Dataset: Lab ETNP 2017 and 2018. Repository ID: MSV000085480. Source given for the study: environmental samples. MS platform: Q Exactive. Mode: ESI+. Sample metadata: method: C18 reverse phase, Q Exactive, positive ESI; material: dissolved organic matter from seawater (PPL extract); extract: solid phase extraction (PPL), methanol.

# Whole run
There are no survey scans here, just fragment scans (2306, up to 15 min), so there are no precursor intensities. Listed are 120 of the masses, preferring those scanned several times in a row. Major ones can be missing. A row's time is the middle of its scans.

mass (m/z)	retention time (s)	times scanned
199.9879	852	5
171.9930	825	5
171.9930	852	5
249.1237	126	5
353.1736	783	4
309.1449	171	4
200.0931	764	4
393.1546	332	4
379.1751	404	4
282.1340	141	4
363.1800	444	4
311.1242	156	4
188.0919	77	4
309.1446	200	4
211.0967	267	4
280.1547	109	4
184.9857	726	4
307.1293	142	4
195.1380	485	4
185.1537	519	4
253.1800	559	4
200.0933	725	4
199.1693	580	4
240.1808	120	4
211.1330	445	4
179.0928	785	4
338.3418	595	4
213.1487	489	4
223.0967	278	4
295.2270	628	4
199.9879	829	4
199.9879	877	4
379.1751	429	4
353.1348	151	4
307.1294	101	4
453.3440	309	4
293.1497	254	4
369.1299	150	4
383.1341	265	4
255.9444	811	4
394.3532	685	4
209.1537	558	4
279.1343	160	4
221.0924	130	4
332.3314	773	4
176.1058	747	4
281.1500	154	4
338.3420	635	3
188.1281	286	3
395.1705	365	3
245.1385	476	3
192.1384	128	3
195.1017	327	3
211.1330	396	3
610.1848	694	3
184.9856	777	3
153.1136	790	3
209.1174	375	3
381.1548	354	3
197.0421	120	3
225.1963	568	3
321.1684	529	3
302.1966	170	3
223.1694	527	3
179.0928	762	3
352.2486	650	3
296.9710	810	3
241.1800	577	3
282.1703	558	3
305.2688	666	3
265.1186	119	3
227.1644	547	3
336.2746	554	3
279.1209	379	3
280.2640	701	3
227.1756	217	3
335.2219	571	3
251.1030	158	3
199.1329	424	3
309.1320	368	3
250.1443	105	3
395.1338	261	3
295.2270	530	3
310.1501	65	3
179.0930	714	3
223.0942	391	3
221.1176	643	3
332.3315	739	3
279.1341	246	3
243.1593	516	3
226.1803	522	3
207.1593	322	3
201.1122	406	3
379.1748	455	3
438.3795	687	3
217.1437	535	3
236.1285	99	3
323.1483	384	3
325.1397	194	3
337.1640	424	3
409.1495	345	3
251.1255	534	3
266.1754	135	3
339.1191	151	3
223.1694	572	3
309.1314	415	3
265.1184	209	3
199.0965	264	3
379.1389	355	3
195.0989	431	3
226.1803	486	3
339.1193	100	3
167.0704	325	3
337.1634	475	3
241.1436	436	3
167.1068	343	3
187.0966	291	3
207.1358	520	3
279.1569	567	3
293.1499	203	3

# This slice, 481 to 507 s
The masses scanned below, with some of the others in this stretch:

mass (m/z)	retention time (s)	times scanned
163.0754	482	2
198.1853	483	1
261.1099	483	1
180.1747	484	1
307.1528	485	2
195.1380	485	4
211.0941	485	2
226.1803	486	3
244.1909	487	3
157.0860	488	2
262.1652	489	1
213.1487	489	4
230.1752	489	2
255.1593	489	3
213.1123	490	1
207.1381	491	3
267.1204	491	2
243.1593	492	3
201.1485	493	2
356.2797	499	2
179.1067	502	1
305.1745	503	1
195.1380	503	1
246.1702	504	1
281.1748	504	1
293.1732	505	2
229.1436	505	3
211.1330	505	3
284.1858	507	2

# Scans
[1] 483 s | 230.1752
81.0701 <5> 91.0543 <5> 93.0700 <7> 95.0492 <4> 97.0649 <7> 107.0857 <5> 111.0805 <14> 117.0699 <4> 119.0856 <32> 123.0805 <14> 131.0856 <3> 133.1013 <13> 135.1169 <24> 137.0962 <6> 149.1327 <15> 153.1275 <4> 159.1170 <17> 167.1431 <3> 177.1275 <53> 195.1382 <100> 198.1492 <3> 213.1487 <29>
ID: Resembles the [M+NH4]+ spectrum of 3-(5,6-dihydroxyheptyl)-4-methyl-2H-furan-5-one (CC1=C(CCCCC(O)C(C)O)COC1=O, m/z 246.1700); the precursor differs by -O. Likely C12H20O3, observed as [M+NH4]+. The formula is firmer than the structure.
Annotated peaks: 81.0701: C6H9+; 91.0543: C7H7+; 93.0700: C7H9+; 95.0492: C6H7O+; 97.0649: C6H9O+; 107.0857: C8H11+; 111.0805: C7H11O+; 117.0699: C9H9+; 119.0856: C9H11+; 123.0805: C8H11O+; 133.1013: C10H13+; 135.1169: C10H15+; 137.0962: C9H13O+; 149.1327: C11H17+; 159.1170: C12H15+; 177.1275: C12H17O+; 195.1382: C12H19O2+; 213.1487: C12H21O3+

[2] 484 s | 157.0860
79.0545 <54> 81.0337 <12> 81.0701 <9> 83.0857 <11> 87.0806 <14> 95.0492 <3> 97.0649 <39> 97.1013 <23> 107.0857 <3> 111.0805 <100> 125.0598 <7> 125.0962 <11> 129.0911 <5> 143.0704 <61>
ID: The ion is C8H13O3+. (p = 1.00).
Annotated peaks: 79.0545: C6H7+; 81.0337: C5H5O+; 81.0701: C6H9+; 83.0857: C6H11+; 87.0806: C5H11O+; 97.0649: C6H9O+; 111.0805: C7H11O+; 125.0598: C7H9O2+; 129.0911: C7H13O2+; 143.0704: C7H11O3+

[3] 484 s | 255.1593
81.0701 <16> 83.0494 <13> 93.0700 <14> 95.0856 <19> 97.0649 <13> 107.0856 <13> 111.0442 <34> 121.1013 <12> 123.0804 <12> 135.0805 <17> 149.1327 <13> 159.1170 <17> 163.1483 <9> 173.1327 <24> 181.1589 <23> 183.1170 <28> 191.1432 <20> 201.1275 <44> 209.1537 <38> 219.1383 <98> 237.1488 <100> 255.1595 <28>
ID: The ion is C14H23O4+. (p = 1.00).
Annotated peaks: 81.0701: C6H9+; 83.0494: C5H7O+; 93.0700: C7H9+; 95.0856: C7H11+; 97.0649: C6H9O+; 107.0856: C8H11+; 111.0442: C6H7O2+; 121.1013: C9H13+; 123.0804: C8H11O+; 135.0805: C9H11O+; 149.1327: C11H17+; 159.1170: C12H15+; 163.1483: C12H19+; 173.1327: C13H17+; 181.1589: C12H21O+; 183.1170: C14H15+; 191.1432: C13H19O+; 201.1275: C14H17O+; 209.1537: C13H21O2+; 219.1383: C14H19O2+; 237.1488: C14H21O3+; 255.1595: C14H23O4+ precursor

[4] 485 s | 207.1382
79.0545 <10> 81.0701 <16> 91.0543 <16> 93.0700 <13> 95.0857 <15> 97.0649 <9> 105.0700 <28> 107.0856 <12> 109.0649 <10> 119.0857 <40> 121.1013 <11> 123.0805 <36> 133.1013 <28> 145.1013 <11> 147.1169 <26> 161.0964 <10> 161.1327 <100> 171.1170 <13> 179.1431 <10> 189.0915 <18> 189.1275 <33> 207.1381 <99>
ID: The ion is C13H19O2+. (p = 1.00).
Annotated peaks: 79.0545: C6H7+; 81.0701: C6H9+; 91.0543: C7H7+; 93.0700: C7H9+; 95.0857: C7H11+; 97.0649: C6H9O+; 105.0700: C8H9+; 107.0856: C8H11+; 109.0649: C7H9O+; 119.0857: C9H11+; 121.1013: C9H13+; 123.0805: C8H11O+; 133.1013: C10H13+; 145.1013: C11H13+; 147.1169: C11H15+; 161.0964: C11H13O+; 161.1327: C12H17+; 171.1170: C13H15+; 179.1431: C12H19O+; 189.1275: C13H17O+; 207.1381: C13H19O2+ precursor

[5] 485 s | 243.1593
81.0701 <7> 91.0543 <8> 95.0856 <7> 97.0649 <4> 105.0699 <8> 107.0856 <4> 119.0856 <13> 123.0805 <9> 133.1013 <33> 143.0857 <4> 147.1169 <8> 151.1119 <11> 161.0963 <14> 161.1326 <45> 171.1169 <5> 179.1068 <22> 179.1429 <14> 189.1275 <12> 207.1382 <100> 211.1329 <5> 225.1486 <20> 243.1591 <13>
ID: Ion C13H23O4+, likely [M+H]+ of C13H22O4; structure open. (p = 0.90).
Annotated peaks: 81.0701: C6H9+; 91.0543: C7H7+; 95.0856: C7H11+; 97.0649: C6H9O+; 105.0699: C8H9+; 107.0856: C8H11+; 119.0856: C9H11+; 123.0805: C8H11O+; 133.1013: C10H13+; 143.0857: C11H11+; 147.1169: C11H15+; 151.1119: C10H15O+; 161.0963: C11H13O+; 161.1326: C12H17+; 171.1169: C13H15+; 179.1068: C11H15O2+; 179.1429: C12H19O+; 189.1275: C13H17O+; 207.1382: C13H19O2+; 211.1329: C12H19O3+; 225.1486: C13H21O3+; 243.1591: C13H23O4+ precursor

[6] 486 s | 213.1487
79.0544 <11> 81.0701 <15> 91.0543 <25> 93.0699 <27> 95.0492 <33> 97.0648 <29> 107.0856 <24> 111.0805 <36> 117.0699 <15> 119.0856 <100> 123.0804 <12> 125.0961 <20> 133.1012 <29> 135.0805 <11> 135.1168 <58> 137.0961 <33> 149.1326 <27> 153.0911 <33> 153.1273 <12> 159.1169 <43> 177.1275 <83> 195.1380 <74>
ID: Elutes with scan 1, and the two masses fit one molecule, C12H20O3, as [M+NH4]+ there and [M+H]+ here. So this ion is probably C12H21O3+.
Annotated peaks: 79.0544: C6H7+; 81.0701: C6H9+; 91.0543: C7H7+; 93.0699: C7H9+; 95.0492: C6H7O+; 97.0648: C6H9O+; 107.0856: C8H11+; 111.0805: C7H11O+; 117.0699: C9H9+; 119.0856: C9H11+; 123.0804: C8H11O+; 125.0961: C8H13O+; 133.1012: C10H13+; 135.0805: C9H11O+; 135.1168: C10H15+; 137.0961: C9H13O+; 149.1326: C11H17+; 153.0911: C9H13O2+; 153.1273: C10H17O+; 159.1169: C12H15+; 177.1275: C12H17O+; 195.1380: C12H19O2+

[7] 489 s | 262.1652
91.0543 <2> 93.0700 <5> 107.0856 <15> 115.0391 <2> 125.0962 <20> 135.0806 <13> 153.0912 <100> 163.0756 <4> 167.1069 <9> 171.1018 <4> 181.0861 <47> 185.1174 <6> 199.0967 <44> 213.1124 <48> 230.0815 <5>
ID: The ion is C12H24NO5+. (p = 1.00).
Annotated peaks: 93.0700: C7H9+; 107.0856: C8H11+; 125.0962: C8H13O+; 135.0806: C9H11O+; 153.0912: C9H13O2+; 167.1069: C10H15O2+; 171.1018: C9H15O3+; 181.0861: C10H13O3+; 185.1174: C10H17O3+; 199.0967: C10H15O4+; 213.1124: C11H17O4+

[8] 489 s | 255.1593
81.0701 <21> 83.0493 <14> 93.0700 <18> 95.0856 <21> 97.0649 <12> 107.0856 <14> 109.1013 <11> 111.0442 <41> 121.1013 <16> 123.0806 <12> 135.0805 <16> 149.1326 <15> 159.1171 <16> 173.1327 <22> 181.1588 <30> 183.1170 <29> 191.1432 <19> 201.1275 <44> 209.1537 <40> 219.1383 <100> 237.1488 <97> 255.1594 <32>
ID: Ion C14H23O4+, likely [M+H]+ of C14H22O4; structure open. (p = 0.79).
Annotated peaks: 81.0701: C6H9+; 83.0493: C5H7O+; 93.0700: C7H9+; 95.0856: C7H11+; 97.0649: C6H9O+; 107.0856: C8H11+; 109.1013: C8H13+; 111.0442: C6H7O2+; 121.1013: C9H13+; 123.0806: C8H11O+; 135.0805: C9H11O+; 149.1326: C11H17+; 159.1171: C12H15+; 173.1327: C13H17+; 181.1588: C12H21O+; 183.1170: C14H15+; 191.1432: C13H19O+; 201.1275: C14H17O+; 209.1537: C13H21O2+; 219.1383: C14H19O2+; 237.1488: C14H21O3+; 255.1594: C14H23O4+ precursor

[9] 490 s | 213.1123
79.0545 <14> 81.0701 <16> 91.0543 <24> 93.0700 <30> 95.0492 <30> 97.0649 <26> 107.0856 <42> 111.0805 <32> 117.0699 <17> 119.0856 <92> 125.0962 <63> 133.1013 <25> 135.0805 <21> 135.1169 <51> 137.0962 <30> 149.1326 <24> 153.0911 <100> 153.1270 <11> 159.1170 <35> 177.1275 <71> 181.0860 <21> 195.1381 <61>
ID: The ion is C11H17O4+. Another ion of the same compound would help confirm this. (p = 0.98).
Annotated peaks: 79.0545: C6H7+; 81.0701: C6H9+; 91.0543: C7H7+; 93.0700: C7H9+; 95.0492: C6H7O+; 97.0649: C6H9O+; 107.0856: C8H11+; 111.0805: C7H11O+; 117.0699: C9H9+; 119.0856: C9H11+; 125.0962: C8H13O+; 133.1013: C10H13+; 135.0805: C9H11O+; 135.1169: C10H15+; 137.0962: C9H13O+; 153.0911: C9H13O2+; 181.0860: C10H13O3+

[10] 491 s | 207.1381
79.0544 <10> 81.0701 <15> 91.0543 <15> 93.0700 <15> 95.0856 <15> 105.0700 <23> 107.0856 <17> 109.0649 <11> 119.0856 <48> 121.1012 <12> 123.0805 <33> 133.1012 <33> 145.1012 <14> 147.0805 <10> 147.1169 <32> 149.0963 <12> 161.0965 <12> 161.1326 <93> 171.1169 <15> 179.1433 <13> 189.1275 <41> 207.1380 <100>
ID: Appears at about the same time as scan 5, and the two masses fit one molecule, C13H22O4, as [M+H]+ there and [M+H-2H2O]+ here. The ion is then C13H19O2+.
Annotated peaks: 79.0544: C6H7+; 81.0701: C6H9+; 91.0543: C7H7+; 93.0700: C7H9+; 95.0856: C7H11+; 105.0700: C8H9+; 107.0856: C8H11+; 109.0649: C7H9O+; 119.0856: C9H11+; 121.1012: C9H13+; 123.0805: C8H11O+; 133.1012: C10H13+; 145.1012: C11H13+; 147.0805: C10H11O+; 147.1169: C11H15+; 149.0963: C10H13O+; 161.0965: C11H13O+; 161.1326: C12H17+; 171.1169: C13H15+; 179.1433: C12H19O+; 189.1275: C13H17O+; 207.1380: C13H19O2+ precursor

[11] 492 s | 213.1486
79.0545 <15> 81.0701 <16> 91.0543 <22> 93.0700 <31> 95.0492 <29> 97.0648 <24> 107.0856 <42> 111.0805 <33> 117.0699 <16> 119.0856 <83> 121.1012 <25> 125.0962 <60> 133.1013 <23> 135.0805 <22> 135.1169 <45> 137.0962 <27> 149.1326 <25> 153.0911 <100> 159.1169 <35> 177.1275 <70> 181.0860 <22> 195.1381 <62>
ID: Appears at about the same time as scan 1, and the two masses fit one molecule, C12H20O3, as [M+NH4]+ there and [M+H]+ here. The ion is then C12H21O3+.
Annotated peaks: 79.0545: C6H7+; 81.0701: C6H9+; 91.0543: C7H7+; 93.0700: C7H9+; 95.0492: C6H7O+; 97.0648: C6H9O+; 107.0856: C8H11+; 111.0805: C7H11O+; 117.0699: C9H9+; 119.0856: C9H11+; 121.1012: C9H13+; 125.0962: C8H13O+; 133.1013: C10H13+; 135.0805: C9H11O+; 135.1169: C10H15+; 137.0962: C9H13O+; 149.1326: C11H17+; 153.0911: C9H13O2+; 159.1169: C12H15+; 177.1275: C12H17O+; 195.1381: C12H19O2+

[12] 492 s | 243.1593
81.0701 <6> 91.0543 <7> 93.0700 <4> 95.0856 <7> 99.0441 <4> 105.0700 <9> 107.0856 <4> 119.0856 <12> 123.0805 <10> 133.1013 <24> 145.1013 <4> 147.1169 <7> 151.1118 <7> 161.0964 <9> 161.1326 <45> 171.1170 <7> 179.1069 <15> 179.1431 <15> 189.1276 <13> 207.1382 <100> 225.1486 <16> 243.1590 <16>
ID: Ion C13H23O4+, likely [M+H]+ of C13H22O4; structure open. (p = 0.91).
Annotated peaks: 81.0701: C6H9+; 91.0543: C7H7+; 93.0700: C7H9+; 95.0856: C7H11+; 105.0700: C8H9+; 119.0856: C9H11+; 123.0805: C8H11O+; 133.1013: C10H13+; 147.1169: C11H15+; 151.1118: C10H15O+; 161.0964: C11H13O+; 161.1326: C12H17+; 171.1170: C13H15+; 179.1069: C11H15O2+; 179.1431: C12H19O+; 189.1276: C13H17O+; 207.1382: C13H19O2+; 225.1486: C13H21O3+; 243.1590: C13H23O4+ precursor

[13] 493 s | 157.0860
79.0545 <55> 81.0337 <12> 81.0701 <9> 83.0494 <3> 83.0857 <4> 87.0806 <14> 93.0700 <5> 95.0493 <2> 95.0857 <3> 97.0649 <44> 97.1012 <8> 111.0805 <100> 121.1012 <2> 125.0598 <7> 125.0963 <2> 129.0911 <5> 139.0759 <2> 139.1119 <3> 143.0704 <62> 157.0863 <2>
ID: The ion is C8H13O3+. (p = 1.00).
Annotated peaks: 79.0545: C6H7+; 81.0337: C5H5O+; 81.0701: C6H9+; 87.0806: C5H11O+; 93.0700: C7H9+; 97.0649: C6H9O+; 111.0805: C7H11O+; 125.0598: C7H9O2+; 129.0911: C7H13O2+; 143.0704: C7H11O3+; 157.0863: C8H13O3+ precursor

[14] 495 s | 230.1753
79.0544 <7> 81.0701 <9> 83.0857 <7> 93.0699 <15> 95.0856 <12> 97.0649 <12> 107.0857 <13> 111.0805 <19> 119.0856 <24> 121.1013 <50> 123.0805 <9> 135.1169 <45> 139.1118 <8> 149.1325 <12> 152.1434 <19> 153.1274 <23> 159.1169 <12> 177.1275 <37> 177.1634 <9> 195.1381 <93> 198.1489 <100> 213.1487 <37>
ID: The ion is C12H24NO3+. (p = 1.00).
Annotated peaks: 79.0544: C6H7+; 81.0701: C6H9+; 83.0857: C6H11+; 93.0699: C7H9+; 95.0856: C7H11+; 97.0649: C6H9O+; 107.0857: C8H11+; 111.0805: C7H11O+; 119.0856: C9H11+; 121.1013: C9H13+; 123.0805: C8H11O+; 135.1169: C10H15+; 139.1118: C9H15O+; 149.1325: C11H17+; 152.1434: C10H18N+; 153.1274: C10H17O+; 159.1169: C12H15+; 177.1275: C12H17O+; 195.1381: C12H19O2+; 198.1489: C11H20NO2+; 213.1487: C12H21O3+

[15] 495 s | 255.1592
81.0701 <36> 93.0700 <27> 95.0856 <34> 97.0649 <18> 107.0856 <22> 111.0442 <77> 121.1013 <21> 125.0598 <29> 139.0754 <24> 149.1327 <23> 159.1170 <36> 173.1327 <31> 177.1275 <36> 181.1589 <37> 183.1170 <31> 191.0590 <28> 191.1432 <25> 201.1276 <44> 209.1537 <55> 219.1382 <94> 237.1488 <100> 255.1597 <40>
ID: The ion is C14H23O4+. (p = 0.99).
Annotated peaks: 81.0701: C6H9+; 93.0700: C7H9+; 95.0856: C7H11+; 97.0649: C6H9O+; 107.0856: C8H11+; 111.0442: C6H7O2+; 121.1013: C9H13+; 125.0598: C7H9O2+; 139.0754: C8H11O2+; 149.1327: C11H17+; 159.1170: C12H15+; 173.1327: C13H17+; 177.1275: C12H17O+; 181.1589: C12H21O+; 183.1170: C14H15+; 191.1432: C13H19O+; 201.1276: C14H17O+; 209.1537: C13H21O2+; 219.1382: C14H19O2+; 237.1488: C14H21O3+; 255.1597: C14H23O4+ precursor

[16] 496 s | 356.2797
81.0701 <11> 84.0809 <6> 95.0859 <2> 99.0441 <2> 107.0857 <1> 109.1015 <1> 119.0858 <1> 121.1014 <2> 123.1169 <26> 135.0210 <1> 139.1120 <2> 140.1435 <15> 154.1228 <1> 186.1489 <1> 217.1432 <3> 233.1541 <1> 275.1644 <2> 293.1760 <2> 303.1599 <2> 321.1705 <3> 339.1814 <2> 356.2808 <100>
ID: Ion C20H38NO4+, likely [M+H]+ of C20H37NO4; structure open. (p = 0.98). Class: Fatty Acyls.
Annotated peaks: 81.0701: C6H9+; 84.0809: C5H10N+; 95.0859: C7H11+; 99.0441: C5H7O2+; 109.1015: C8H13+; 121.1014: C9H13+; 123.1169: C9H15+; 139.1120: C9H15O+; 140.1435: C9H18N+; 217.1432: C11H21O4+; 356.2808: C20H38NO4+ precursor

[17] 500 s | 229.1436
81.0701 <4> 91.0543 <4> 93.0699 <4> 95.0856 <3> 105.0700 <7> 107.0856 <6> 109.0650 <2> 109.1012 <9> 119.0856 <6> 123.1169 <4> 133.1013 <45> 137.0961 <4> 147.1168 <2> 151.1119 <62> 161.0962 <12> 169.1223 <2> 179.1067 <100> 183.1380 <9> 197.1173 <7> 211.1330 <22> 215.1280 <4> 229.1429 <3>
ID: Ion C12H21O4+, likely [M+H]+ of C12H20O4; structure open. (p = 0.99).
Annotated peaks: 81.0701: C6H9+; 91.0543: C7H7+; 105.0700: C8H9+; 107.0856: C8H11+; 109.1012: C8H13+; 119.0856: C9H11+; 123.1169: C9H15+; 133.1013: C10H13+; 151.1119: C10H15O+; 161.0962: C11H13O+; 179.1067: C11H15O2+; 183.1380: C11H19O2+; 197.1173: C11H17O3+; 211.1330: C12H19O3+; 229.1429: C12H21O4+ precursor

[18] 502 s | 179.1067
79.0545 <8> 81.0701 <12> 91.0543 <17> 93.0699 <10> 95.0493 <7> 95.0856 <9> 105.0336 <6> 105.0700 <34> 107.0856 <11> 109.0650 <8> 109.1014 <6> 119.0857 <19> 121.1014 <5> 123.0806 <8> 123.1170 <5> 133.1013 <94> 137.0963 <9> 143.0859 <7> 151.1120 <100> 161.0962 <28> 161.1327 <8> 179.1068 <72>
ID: The ion is C11H15O2+. (p = 1.00).
Annotated peaks: 79.0545: C6H7+; 81.0701: C6H9+; 91.0543: C7H7+; 93.0699: C7H9+; 95.0493: C6H7O+; 95.0856: C7H11+; 105.0336: C7H5O+; 105.0700: C8H9+; 107.0856: C8H11+; 109.0650: C7H9O+; 109.1014: C8H13+; 119.0857: C9H11+; 121.1014: C9H13+; 123.0806: C8H11O+; 123.1170: C9H15+; 133.1013: C10H13+; 137.0963: C9H13O+; 143.0859: C11H11+; 151.1120: C10H15O+; 161.0962: C11H13O+; 179.1068: C11H15O2+ precursor

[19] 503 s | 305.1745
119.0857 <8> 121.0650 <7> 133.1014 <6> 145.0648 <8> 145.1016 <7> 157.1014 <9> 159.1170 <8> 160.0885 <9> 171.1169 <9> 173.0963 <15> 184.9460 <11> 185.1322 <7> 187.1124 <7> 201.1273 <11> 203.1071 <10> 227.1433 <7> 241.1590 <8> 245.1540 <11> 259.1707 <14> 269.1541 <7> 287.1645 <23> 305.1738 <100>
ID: The ion is C18H25O4+. (p = 1.00).
Annotated peaks: 119.0857: C9H11+; 121.0650: C8H9O+; 133.1014: C10H13+; 145.0648: C10H9O+; 145.1016: C11H13+; 157.1014: C12H13+; 159.1170: C12H15+; 160.0885: C11H12O+•; 171.1169: C13H15+; 173.0963: C12H13O+; 185.1322: C14H17+; 187.1124: C13H15O+; 201.1273: C14H17O+; 203.1071: C13H15O2+; 227.1433: C16H19O+; 241.1590: C17H21O+; 245.1540: C16H21O2+; 269.1541: C18H21O2+; 287.1645: C18H23O3+; 305.1738: C18H25O4+ precursor

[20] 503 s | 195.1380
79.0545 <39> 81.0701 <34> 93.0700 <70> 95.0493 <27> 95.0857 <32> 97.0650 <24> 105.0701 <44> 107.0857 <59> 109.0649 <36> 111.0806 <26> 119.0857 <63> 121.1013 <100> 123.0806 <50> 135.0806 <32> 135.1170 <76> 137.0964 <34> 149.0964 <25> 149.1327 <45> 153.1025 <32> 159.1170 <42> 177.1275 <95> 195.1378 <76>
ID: The ion is C12H19O2+. (p = 1.00).
Annotated peaks: 79.0545: C6H7+; 81.0701: C6H9+; 93.0700: C7H9+; 95.0493: C6H7O+; 95.0857: C7H11+; 97.0650: C6H9O+; 105.0701: C8H9+; 107.0857: C8H11+; 109.0649: C7H9O+; 111.0806: C7H11O+; 119.0857: C9H11+; 121.1013: C9H13+; 123.0806: C8H11O+; 135.0806: C9H11O+; 135.1170: C10H15+; 137.0964: C9H13O+; 149.0964: C10H13O+; 149.1327: C11H17+; 159.1170: C12H15+; 177.1275: C12H17O+; 195.1378: C12H19O2+ precursor

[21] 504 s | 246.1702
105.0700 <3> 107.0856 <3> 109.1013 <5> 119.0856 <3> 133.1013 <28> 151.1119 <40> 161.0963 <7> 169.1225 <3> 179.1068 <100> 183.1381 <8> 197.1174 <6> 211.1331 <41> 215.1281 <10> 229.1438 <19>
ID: Comes out with scan 17, and together they fit one molecule, C12H20O4, as [M+H]+ there and [M+NH4]+ here. The ion is then C12H24NO4+.
Annotated peaks: 109.1013: C8H13+; 133.1013: C10H13+; 151.1119: C10H15O+; 161.0963: C11H13O+; 179.1068: C11H15O2+; 183.1381: C11H19O2+; 197.1174: C11H17O3+; 211.1331: C12H19O3+; 215.1281: C11H19O4+; 229.1438: C12H21O4+

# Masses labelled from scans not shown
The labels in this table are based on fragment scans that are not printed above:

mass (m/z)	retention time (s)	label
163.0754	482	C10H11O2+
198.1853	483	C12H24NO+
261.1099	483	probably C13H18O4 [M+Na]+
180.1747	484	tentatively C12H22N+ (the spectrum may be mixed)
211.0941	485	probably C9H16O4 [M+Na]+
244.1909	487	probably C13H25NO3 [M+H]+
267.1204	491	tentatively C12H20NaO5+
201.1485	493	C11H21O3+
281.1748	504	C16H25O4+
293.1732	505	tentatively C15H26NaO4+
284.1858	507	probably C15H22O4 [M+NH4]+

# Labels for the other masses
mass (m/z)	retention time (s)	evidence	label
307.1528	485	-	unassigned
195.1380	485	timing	probably [M+H-H2O]+ of the molecule that gives 230.1752 (C12H20O3)
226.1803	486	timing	probably [M+H-H2O]+ of the molecule that gives 244.1909 (C13H25NO3)
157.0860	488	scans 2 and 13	C8H13O3+
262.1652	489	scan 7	C12H24NO5+
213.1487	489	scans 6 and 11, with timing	probably [M+H]+ of the molecule that gives 230.1752 (C12H20O3)
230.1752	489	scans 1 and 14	probably C12H20O3 [M+NH4]+
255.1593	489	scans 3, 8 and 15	probably C14H22O4 [M+H]+
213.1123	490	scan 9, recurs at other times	probably C11H17O4+ (perhaps background, or a peak's tail)
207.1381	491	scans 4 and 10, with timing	probably [M+H-2H2O]+ of the molecule that gives 243.1593 (C13H22O4)
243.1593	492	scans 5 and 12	probably C13H22O4 [M+H]+
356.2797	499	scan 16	probably C20H37NO4 [M+H]+
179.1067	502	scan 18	C11H15O2+
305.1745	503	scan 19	C18H25O4+
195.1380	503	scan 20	C12H19O2+
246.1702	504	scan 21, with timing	probably [M+NH4]+ of the molecule that gives 229.1436 (C12H20O4)
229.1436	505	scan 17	probably C12H20O4 [M+H]+
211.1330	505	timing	probably [M+H-H2O]+ of the molecule that gives 229.1436 (C12H20O4)

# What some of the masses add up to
- At 487 s, 2 masses probably come from one molecule, C13H25NO3: 244.1909 [M+H]+ and 226.1803 [M+H-H2O]+.
- At 489 s, 3 masses probably come from one molecule, C12H20O3: 230.1752 [M+NH4]+, 213.1487 [M+H]+ and 195.1380 [M+H-H2O]+.
- At 492 s, 2 masses probably come from one molecule, C13H22O4: 243.1593 [M+H]+ and 207.1381 [M+H-2H2O]+.
- At 505 s, 3 masses probably come from one molecule, C12H20O4: 229.1436 [M+H]+, 246.1702 [M+NH4]+ and 211.1330 [M+H-H2O]+.